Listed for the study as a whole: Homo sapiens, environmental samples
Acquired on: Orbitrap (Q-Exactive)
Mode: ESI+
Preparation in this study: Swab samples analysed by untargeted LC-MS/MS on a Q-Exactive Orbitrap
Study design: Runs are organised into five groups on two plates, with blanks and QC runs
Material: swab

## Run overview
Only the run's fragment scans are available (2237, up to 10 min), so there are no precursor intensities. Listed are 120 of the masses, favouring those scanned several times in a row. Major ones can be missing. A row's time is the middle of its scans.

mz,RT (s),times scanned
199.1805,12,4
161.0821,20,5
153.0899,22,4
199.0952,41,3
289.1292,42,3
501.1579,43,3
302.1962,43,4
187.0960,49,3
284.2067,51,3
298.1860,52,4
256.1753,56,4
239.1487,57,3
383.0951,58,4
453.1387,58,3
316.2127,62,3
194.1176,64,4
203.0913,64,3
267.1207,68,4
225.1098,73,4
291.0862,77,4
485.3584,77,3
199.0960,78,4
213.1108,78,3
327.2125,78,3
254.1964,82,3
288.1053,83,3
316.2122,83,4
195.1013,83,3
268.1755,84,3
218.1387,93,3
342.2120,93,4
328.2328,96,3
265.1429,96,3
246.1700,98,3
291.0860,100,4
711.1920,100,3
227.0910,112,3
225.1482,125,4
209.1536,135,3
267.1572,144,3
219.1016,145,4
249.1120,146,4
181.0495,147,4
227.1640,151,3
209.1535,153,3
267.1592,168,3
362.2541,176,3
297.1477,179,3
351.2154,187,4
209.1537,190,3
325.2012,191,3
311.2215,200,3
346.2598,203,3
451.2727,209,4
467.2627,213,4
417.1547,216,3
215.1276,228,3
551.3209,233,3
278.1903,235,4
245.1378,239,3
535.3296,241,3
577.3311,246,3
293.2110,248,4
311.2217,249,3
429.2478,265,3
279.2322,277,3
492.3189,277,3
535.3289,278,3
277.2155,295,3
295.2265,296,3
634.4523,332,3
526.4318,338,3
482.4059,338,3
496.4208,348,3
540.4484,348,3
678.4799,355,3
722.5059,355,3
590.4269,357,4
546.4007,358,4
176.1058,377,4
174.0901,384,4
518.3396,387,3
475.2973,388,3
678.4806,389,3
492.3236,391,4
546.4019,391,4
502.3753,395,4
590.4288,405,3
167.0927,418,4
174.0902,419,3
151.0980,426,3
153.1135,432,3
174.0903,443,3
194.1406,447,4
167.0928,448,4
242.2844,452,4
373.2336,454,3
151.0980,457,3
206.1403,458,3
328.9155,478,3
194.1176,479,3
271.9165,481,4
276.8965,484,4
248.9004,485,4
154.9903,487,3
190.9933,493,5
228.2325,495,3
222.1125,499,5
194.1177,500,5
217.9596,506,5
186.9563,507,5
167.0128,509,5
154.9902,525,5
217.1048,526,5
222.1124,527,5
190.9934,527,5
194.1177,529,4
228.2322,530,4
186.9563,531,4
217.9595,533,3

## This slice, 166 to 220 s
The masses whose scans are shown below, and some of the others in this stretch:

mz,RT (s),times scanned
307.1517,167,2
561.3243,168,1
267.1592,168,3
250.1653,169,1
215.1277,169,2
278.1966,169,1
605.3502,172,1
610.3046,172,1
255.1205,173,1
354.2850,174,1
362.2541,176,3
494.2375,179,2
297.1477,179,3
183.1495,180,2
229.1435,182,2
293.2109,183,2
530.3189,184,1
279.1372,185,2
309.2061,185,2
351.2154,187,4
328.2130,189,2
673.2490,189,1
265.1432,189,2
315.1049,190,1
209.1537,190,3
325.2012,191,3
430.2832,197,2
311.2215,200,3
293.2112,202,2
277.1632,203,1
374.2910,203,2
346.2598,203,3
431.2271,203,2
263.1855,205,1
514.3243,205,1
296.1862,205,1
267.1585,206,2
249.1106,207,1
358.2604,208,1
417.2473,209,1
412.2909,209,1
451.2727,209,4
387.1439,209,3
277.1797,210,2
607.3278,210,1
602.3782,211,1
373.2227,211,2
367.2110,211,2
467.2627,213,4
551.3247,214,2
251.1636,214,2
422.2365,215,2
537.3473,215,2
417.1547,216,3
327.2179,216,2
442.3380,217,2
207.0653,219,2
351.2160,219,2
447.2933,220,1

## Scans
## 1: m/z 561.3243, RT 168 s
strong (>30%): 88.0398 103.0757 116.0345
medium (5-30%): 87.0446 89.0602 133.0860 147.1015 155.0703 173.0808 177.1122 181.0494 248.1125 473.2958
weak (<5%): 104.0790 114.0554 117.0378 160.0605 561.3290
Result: Fragments with one fitting formula: 155.0703 C8H11O3+, 147.1015 C7H15O3+, 116.0345 C4H6NO3+, 103.0757 C5H11O2+, 89.0602 C4H9O2+, 88.0398 C3H6NO2+, 87.0446 C4H7O2+. Commonly read as 89.0602 (polyethylene glycol unit), though other structures fit. No confident formula. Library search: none.

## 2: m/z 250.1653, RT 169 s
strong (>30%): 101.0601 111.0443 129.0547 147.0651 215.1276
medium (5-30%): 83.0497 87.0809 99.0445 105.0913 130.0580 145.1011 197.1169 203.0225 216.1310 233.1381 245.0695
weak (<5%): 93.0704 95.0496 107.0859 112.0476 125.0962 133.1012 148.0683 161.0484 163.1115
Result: [M+NH4]+ of C11H20O5; best candidate, uncertain: neopentyl glycol adipate, CC(C)(CO)COC(=O)CCCCC(=O)O. (p = 0.61). Class: Hydroxy acids and derivatives.
Peak assignments:
  233.1381 = C11H21O5+ (loss of NH3)
  215.1276 = C11H19O4+ (loss of H2O + NH3)
  197.1169 = C11H17O3+ (loss of 2 H2O + NH3)
  147.0651 = C6H11O4+
  129.0547 = C6H9O3+
  111.0443 = C6H7O2+
  107.0859 = C8H11+
  105.0913 = C5H13O2+
  101.0601 = C5H9O2+
  99.0445 = C5H7O2+
  95.0496 = C6H7O+
  93.0704 = C7H9+
  87.0809 = C5H11O+
  83.0497 = C5H7O+
Candidates for C11H20O5 [M+NH4]+, with the chance of each:
  neopentyl glycol adipate, CC(C)(CO)COC(=O)CCCCC(=O)O 0.61
  6-(2-hydroxypentoxy)-6-oxohexanoic acid, CCCC(O)COC(=O)CCCCC(=O)O 0.04
  6-(3-hydroxypentoxy)-6-oxohexanoic acid, CCC(O)CCOC(=O)CCCCC(=O)O 0.04
  6-(5-hydroxypentoxy)-6-oxohexanoic acid, O=C(O)CCCCC(=O)OCCCCCO 0.03
  something else 0.28

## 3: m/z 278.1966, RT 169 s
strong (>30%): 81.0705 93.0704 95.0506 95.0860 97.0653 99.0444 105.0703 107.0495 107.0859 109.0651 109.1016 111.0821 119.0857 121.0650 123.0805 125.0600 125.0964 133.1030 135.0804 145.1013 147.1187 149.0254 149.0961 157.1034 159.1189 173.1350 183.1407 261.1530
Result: Tentative composition C13H28NO5+. This ion alone may not settle the call. (p = 0.57).
Peak assignments:
  149.0961 = C10H13O+
  145.1013 = C11H13+
  125.0600 = C7H9O2+
  121.0650 = C8H9O+
  119.0857 = C9H11+
  109.1016 = C8H13+
  109.0651 = C7H9O+
  107.0859 = C8H11+
  107.0495 = C7H7O+
  105.0703 = C8H9+
  99.0444 = C5H7O2+
  97.0653 = C6H9O+
  95.0860 = C7H11+
  93.0704 = C7H9+
  81.0705 = C6H9+

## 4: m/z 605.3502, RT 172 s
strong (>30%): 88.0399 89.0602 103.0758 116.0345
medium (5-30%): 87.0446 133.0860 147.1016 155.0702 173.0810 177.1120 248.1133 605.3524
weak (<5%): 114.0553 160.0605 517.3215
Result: Fragments with one fitting formula: 147.1016 C7H15O3+, 116.0345 C4H6NO3+, 103.0758 C5H11O2+, 89.0602 C4H9O2+, 88.0399 C3H6NO2+, 87.0446 C4H7O2+. Commonly read as 89.0602 (polyethylene glycol unit), though other structures fit. No confident formula. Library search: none.

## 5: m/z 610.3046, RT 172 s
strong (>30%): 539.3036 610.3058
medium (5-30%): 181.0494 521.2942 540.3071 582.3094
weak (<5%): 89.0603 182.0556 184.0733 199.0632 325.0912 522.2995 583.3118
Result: Neutral losses: CO to 582.3094. Fragments with one fitting formula: 89.0603 C4H9O2+. No confident formula. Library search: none.

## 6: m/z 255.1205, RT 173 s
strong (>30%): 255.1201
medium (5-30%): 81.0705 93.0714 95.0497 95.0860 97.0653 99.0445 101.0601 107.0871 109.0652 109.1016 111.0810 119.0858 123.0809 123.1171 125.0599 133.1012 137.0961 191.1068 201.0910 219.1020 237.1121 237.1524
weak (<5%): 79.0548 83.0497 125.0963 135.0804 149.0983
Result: Comes out with scan 2, and the two masses fit one molecule, C11H20O5, as [M+NH4]+ there and [M+Na]+ here. So this ion is probably C11H20NaO5+.
Peak assignments:
  255.1201 = C11H20NaO5+ (precursor)
  137.0961 = C9H13O+
  125.0599 = C7H9O2+
  123.1171 = C9H15+
  119.0858 = C9H11+
  111.0810 = C7H11O+
  109.1016 = C8H13+
  109.0652 = C7H9O+
  101.0601 = C5H9O2+
  99.0445 = C5H7O2+
  97.0653 = C6H9O+
  95.0860 = C7H11+
  95.0497 = C6H7O+
  83.0497 = C5H7O+
  81.0705 = C6H9+
  79.0548 = C6H7+

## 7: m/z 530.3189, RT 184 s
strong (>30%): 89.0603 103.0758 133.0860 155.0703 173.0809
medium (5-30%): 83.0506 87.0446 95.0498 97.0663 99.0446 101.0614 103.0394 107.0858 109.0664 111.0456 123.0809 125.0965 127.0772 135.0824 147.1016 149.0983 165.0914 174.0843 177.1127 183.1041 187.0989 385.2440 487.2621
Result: Tentative composition C23H48NO12+. This scan alone may not settle the call. (p = 0.52).
Peak assignments:
  385.2440 = C17H37O9+
  177.1127 = C8H17O4+
  173.0809 = C8H13O4+
  165.0914 = C10H13O2+
  155.0703 = C8H11O3+
  147.1016 = C7H15O3+
  107.0858 = C8H11+
  103.0758 = C5H11O2+
  103.0394 = C4H7O3+
  99.0446 = C5H7O2+
  95.0498 = C6H7O+
  89.0603 = C4H9O2+
  87.0446 = C4H7O2+
Candidates for C23H44O12 [M+NH4]+, with the chance of each:
  C=CC(=O)OCCOCCOCCOCCOCCOCCOCCOCCOCCOCCO 0.28
  something else 0.72

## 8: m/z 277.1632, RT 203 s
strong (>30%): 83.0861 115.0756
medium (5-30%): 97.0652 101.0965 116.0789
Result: Likely formula C13H24O6 ([M+H]+, ion C13H25O6+). (p = 0.88).
Peak assignments:
  115.0756 = C6H11O2+
  101.0965 = C6H13O+
  97.0652 = C6H9O+
  83.0861 = C6H11+

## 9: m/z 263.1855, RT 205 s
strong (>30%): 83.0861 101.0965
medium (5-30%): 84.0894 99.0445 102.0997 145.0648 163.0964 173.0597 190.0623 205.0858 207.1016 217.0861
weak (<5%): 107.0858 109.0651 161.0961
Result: Tentative composition C13H27O5+. (p = 0.65).
Peak assignments:
  163.0964 = C7H15O4+
  161.0961 = C11H13O+
  109.0651 = C7H9O+
  107.0858 = C8H11+
  101.0965 = C6H13O+
  99.0445 = C5H7O2+
  83.0861 = C6H11+

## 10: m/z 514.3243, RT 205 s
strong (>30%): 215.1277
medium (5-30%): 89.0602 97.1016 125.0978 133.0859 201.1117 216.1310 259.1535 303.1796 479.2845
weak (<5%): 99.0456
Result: Likely formula C23H44O11 ([M+NH4]+, ion C23H48NO11+). (p = 0.79).
Peak assignments:
  479.2845 = C23H43O10+ (loss of H2O + NH3)
  259.1535 = C13H23O5+
  215.1277 = C11H19O4+
  201.1117 = C10H17O4+
  97.1016 = C7H13+
  89.0602 = C4H9O2+

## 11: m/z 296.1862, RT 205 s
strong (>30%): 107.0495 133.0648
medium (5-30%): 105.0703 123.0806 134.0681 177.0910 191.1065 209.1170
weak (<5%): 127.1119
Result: Tentative composition C16H26NO4+. (p = 0.77).
Peak assignments:
  209.1170 = C12H17O3+ (loss of C4H9NO)
  191.1065 = C12H15O2+
  177.0910 = C11H13O2+
  133.0648 = C9H9O+
  127.1119 = C8H15O+
  107.0495 = C7H7O+
  105.0703 = C8H9+

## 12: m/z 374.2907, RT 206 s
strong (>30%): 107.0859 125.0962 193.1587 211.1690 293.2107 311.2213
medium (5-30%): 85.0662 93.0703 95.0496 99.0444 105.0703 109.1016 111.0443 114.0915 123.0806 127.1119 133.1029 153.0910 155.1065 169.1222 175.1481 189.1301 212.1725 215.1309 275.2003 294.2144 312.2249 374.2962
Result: Tentative composition C20H40NO5+. This scan alone may not settle the call. (p = 0.83).
Peak assignments:
  311.2213 = C18H31O4+
  293.2107 = C18H29O3+
  275.2003 = C18H27O2+
  211.1690 = C13H23O2+
  193.1587 = C13H21O+
  175.1481 = C13H19+
  169.1222 = C10H17O2+
  155.1065 = C9H15O2+
  153.0910 = C9H13O2+
  127.1119 = C8H15O+
  111.0443 = C6H7O2+
  109.1016 = C8H13+
  107.0859 = C8H11+
  105.0703 = C8H9+
  99.0444 = C5H7O2+
  95.0496 = C6H7O+
  93.0703 = C7H9+

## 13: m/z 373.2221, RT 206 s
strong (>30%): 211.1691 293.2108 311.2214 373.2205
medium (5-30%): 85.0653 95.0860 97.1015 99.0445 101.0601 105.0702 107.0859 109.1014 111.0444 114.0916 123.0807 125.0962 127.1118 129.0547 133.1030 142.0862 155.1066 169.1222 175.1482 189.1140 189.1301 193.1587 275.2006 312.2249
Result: Tentative composition C19H33O7+. This scan alone may not settle the call. (p = 0.70).
Peak assignments:
  373.2205 = C19H33O7+ (precursor)
  311.2214 = C18H31O4+ (loss of CH2O3)
  293.2108 = C18H29O3+ (loss of CH4O4)
  275.2006 = C18H27O2+
  211.1691 = C13H23O2+
  193.1587 = C13H21O+
  175.1482 = C13H19+
  169.1222 = C10H17O2+
  155.1066 = C9H15O2+
  129.0547 = C6H9O3+
  127.1118 = C8H15O+
  111.0444 = C6H7O2+
  109.1014 = C8H13+
  107.0859 = C8H11+
  105.0702 = C8H9+
  101.0601 = C5H9O2+
  99.0445 = C5H7O2+
  97.1015 = C7H13+
  95.0860 = C7H11+
  85.0653 = C5H9O+

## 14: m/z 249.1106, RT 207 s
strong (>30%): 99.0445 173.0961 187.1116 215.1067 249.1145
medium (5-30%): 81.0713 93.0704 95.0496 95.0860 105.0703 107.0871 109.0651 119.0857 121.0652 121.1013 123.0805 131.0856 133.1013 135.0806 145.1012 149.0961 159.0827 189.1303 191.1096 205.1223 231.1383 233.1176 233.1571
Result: Neutral losses: CO2 to 205.1223. Fragments with one fitting formula: 149.0961 C10H13O+, 145.1012 C11H13+, 131.0856 C10H11+, 121.1013 C9H13+, 121.0652 C8H9O+, 119.0857 C9H11+, 109.0651 C7H9O+, 105.0703 C8H9+, 99.0445 C5H7O2+, 95.0860 C7H11+, 95.0496 C6H7O+, 93.0704 C7H9+. No confident formula. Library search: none.

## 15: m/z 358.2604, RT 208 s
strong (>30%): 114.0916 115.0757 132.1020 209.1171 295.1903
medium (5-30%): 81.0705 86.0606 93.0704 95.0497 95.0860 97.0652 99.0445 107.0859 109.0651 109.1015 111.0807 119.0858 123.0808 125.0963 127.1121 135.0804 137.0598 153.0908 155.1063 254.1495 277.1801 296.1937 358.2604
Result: Tentative composition C19H36NO5+. This scan alone may not settle the call. (p = 0.72).
Peak assignments:
  358.2604 = C19H36NO5+ (precursor)
  295.1903 = C17H27O4+
  277.1801 = C17H25O3+
  155.1063 = C9H15O2+
  153.0908 = C9H13O2+
  137.0598 = C8H9O2+
  127.1121 = C8H15O+
  119.0858 = C9H11+
  115.0757 = C6H11O2+
  111.0807 = C7H11O+
  109.1015 = C8H13+
  109.0651 = C7H9O+
  107.0859 = C8H11+
  99.0445 = C5H7O2+
  97.0652 = C6H9O+
  95.0860 = C7H11+
  95.0497 = C6H7O+
  93.0704 = C7H9+
  81.0705 = C6H9+

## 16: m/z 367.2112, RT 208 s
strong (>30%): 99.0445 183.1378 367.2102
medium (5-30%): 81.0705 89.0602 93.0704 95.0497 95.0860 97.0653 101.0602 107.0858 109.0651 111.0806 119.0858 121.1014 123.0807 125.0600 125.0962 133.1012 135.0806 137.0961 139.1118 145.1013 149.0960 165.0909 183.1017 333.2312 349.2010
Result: Tentative composition C20H31O6+. (p = 0.67).
Peak assignments:
  367.2102 = C20H31O6+ (precursor)
  349.2010 = C20H29O5+ (loss of H2O)
  183.1378 = C11H19O2+
  183.1017 = C10H15O3+
  165.0909 = C10H13O2+
  149.0960 = C10H13O+
  145.1013 = C11H13+
  139.1118 = C9H15O+
  137.0961 = C9H13O+
  125.0600 = C7H9O2+
  121.1014 = C9H13+
  119.0858 = C9H11+
  111.0806 = C7H11O+
  109.0651 = C7H9O+
  107.0858 = C8H11+
  101.0602 = C5H9O2+
  99.0445 = C5H7O2+
  97.0653 = C6H9O+
  95.0860 = C7H11+
  95.0497 = C6H7O+
  93.0704 = C7H9+
  89.0602 = C4H9O2+
  81.0705 = C6H9+

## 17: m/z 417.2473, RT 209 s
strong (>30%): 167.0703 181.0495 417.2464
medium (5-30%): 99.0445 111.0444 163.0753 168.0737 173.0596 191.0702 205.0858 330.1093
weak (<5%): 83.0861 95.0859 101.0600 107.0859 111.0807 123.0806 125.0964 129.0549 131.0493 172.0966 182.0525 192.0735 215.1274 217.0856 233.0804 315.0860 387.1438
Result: Fragments with one fitting formula: 129.0549 C6H9O3+, 111.0807 C7H11O+, 111.0444 C6H7O2+, 107.0859 C8H11+, 101.0600 C5H9O2+, 99.0445 C5H7O2+, 95.0859 C7H11+, 83.0861 C6H11+. No confident formula. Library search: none.

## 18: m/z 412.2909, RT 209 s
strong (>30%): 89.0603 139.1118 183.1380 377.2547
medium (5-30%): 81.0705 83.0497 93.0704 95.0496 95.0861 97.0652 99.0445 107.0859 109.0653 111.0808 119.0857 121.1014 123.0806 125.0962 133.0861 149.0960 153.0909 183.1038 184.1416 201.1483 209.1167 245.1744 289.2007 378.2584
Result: Likely formula C19H38O8 ([M+NH4]+, ion C19H42NO8+). (p = 0.77).
Peak assignments:
  377.2547 = C19H37O7+ (loss of H2O + NH3)
  209.1167 = C12H17O3+
  201.1483 = C11H21O3+
  183.1380 = C11H19O2+
  153.0909 = C9H13O2+
  149.0960 = C10H13O+
  139.1118 = C9H15O+
  121.1014 = C9H13+
  119.0857 = C9H11+
  111.0808 = C7H11O+
  109.0653 = C7H9O+
  107.0859 = C8H11+
  99.0445 = C5H7O2+
  97.0652 = C6H9O+
  95.0861 = C7H11+
  95.0496 = C6H7O+
  93.0704 = C7H9+
  89.0603 = C4H9O2+
  83.0497 = C5H7O+
  81.0705 = C6H9+

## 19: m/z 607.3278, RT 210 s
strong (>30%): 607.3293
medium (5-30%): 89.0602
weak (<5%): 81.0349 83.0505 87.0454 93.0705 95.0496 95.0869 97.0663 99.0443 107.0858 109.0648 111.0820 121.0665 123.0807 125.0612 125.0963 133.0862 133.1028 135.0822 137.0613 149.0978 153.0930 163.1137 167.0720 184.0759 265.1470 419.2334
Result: Composition C27H52NaO13+; not identified further. This ion alone may not settle the call.

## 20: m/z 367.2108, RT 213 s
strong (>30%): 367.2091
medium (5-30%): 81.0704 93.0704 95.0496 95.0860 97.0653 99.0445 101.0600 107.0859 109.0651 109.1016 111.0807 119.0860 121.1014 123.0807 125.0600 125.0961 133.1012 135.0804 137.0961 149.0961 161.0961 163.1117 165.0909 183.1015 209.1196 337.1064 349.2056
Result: Tentative formulas, best first: C20H31O6+, score 0.78. Under C20H31O6+: fragments: 183.1015 C10H15O3+, 165.0909 C10H13O2+, 163.1117 C11H15O+, 161.0961 C11H13O+, 149.0961 C10H13O+, 137.0961 C9H13O+, 125.0600 C7H9O2+, 121.1014 C9H13+, 119.0860 C9H11+, 111.0807 C7H11O+, 109.1016 C8H13+, 109.0651 C7H9O+, 107.0859 C8H11+, 101.0600 C5H9O2+, 99.0445 C5H7O2+, 97.0653 C6H9O+, 95.0860 C7H11+, 95.0496 C6H7O+, 93.0704 C7H9+, 81.0704 C6H9+. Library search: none. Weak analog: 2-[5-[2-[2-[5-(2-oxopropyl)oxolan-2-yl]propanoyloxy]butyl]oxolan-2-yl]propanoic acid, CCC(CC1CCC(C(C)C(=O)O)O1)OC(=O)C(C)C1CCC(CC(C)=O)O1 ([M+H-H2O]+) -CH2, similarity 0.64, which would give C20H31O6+.

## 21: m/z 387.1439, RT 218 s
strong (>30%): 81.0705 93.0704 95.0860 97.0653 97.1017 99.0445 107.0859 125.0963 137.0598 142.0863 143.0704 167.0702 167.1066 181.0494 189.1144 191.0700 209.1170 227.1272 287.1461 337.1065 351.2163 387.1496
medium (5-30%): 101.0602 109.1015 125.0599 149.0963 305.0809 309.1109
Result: Fragments with one fitting formula: 149.0963 C10H13O+, 143.0704 C7H11O3+, 142.0863 C7H12NO2+, 125.0599 C7H9O2+, 109.1015 C8H13+, 107.0859 C8H11+, 101.0602 C5H9O2+, 99.0445 C5H7O2+, 97.1017 C7H13+, 97.0653 C6H9O+, 95.0860 C7H11+, 93.0704 C7H9+, 81.0705 C6H9+. No confident formula. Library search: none.

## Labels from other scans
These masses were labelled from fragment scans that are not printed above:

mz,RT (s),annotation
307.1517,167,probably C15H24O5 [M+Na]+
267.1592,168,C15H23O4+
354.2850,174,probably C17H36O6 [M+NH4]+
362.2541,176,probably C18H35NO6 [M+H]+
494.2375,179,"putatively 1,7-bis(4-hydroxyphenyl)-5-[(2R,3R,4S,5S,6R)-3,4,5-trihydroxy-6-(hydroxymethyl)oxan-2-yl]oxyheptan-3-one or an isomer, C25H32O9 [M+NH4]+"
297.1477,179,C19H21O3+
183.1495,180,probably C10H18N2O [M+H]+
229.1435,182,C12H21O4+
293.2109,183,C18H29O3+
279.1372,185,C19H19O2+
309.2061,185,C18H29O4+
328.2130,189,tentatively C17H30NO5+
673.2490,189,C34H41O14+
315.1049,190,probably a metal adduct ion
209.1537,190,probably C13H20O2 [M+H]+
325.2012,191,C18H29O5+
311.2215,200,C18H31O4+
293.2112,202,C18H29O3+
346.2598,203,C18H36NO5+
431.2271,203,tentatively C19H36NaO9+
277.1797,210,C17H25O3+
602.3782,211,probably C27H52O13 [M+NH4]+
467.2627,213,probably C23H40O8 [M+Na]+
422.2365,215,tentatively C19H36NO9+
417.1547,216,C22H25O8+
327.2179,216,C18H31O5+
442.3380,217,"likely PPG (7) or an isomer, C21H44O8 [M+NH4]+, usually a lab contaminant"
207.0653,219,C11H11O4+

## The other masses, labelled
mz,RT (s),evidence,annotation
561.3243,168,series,"probably a PEG-type polymer or detergent, in a series 44.026 Da apart in neutral mass"
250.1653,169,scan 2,"tentatively neopentyl glycol adipate, C11H20O5 [M+NH4]+, usually a lab contaminant"
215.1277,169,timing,"probably [M+H-H2O]+ of the molecule that gives 250.1653 (tentatively neopentyl glycol adipate), usually a lab contaminant"
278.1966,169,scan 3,tentatively C13H28NO5+
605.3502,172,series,"probably a PEG-type polymer or detergent, in a series 44.026 Da apart in neutral mass"
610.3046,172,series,"probably a PEG-type polymer or detergent, in a series 44.026 Da apart in neutral mass"
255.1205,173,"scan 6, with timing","probably [M+Na]+ of the molecule that gives 250.1653 (tentatively neopentyl glycol adipate), usually a lab contaminant"
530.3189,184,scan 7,tentatively C23H48NO12+
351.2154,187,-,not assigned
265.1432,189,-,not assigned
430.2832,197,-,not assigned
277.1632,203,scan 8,probably C13H24O6 [M+H]+
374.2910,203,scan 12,tentatively C20H40NO5+
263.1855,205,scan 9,tentatively C13H27O5+
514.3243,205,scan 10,probably C23H44O11 [M+NH4]+
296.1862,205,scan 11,tentatively C16H26NO4+
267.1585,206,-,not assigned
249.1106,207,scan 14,not assigned
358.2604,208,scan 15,tentatively C19H36NO5+
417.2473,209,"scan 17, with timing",probably [M+Na]+ of the molecule that gives 412.2909 (C19H38O8)
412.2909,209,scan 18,probably C19H38O8 [M+NH4]+
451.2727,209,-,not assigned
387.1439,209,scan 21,not assigned
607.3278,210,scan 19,probably C27H52NaO13+
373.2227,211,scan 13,tentatively C19H33O7+
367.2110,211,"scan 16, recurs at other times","tentatively C20H31O6+ (perhaps background, or a peak's tail)"
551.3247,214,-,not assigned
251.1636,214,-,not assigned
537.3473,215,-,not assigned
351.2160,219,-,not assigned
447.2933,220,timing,"probably [M+Na]+ of the molecule that gives 442.3380 (likely PPG (7) or an isomer), usually a lab contaminant"

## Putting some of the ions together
- At 169 s, 3 masses probably come from one molecule, tentatively neopentyl glycol adipate (C11H20O5), usually a lab contaminant: 250.1653 [M+NH4]+, 255.1205 [M+Na]+ and 215.1277 [M+H-H2O]+.
- At 209 s, 2 masses probably come from one molecule, C19H38O8: 412.2909 [M+NH4]+ and 417.2473 [M+Na]+.
- At 217 s, 2 masses probably come from one molecule, likely PPG (7) or an isomer (C21H44O8), usually a lab contaminant: 442.3380 [M+NH4]+ and 447.2933 [M+Na]+.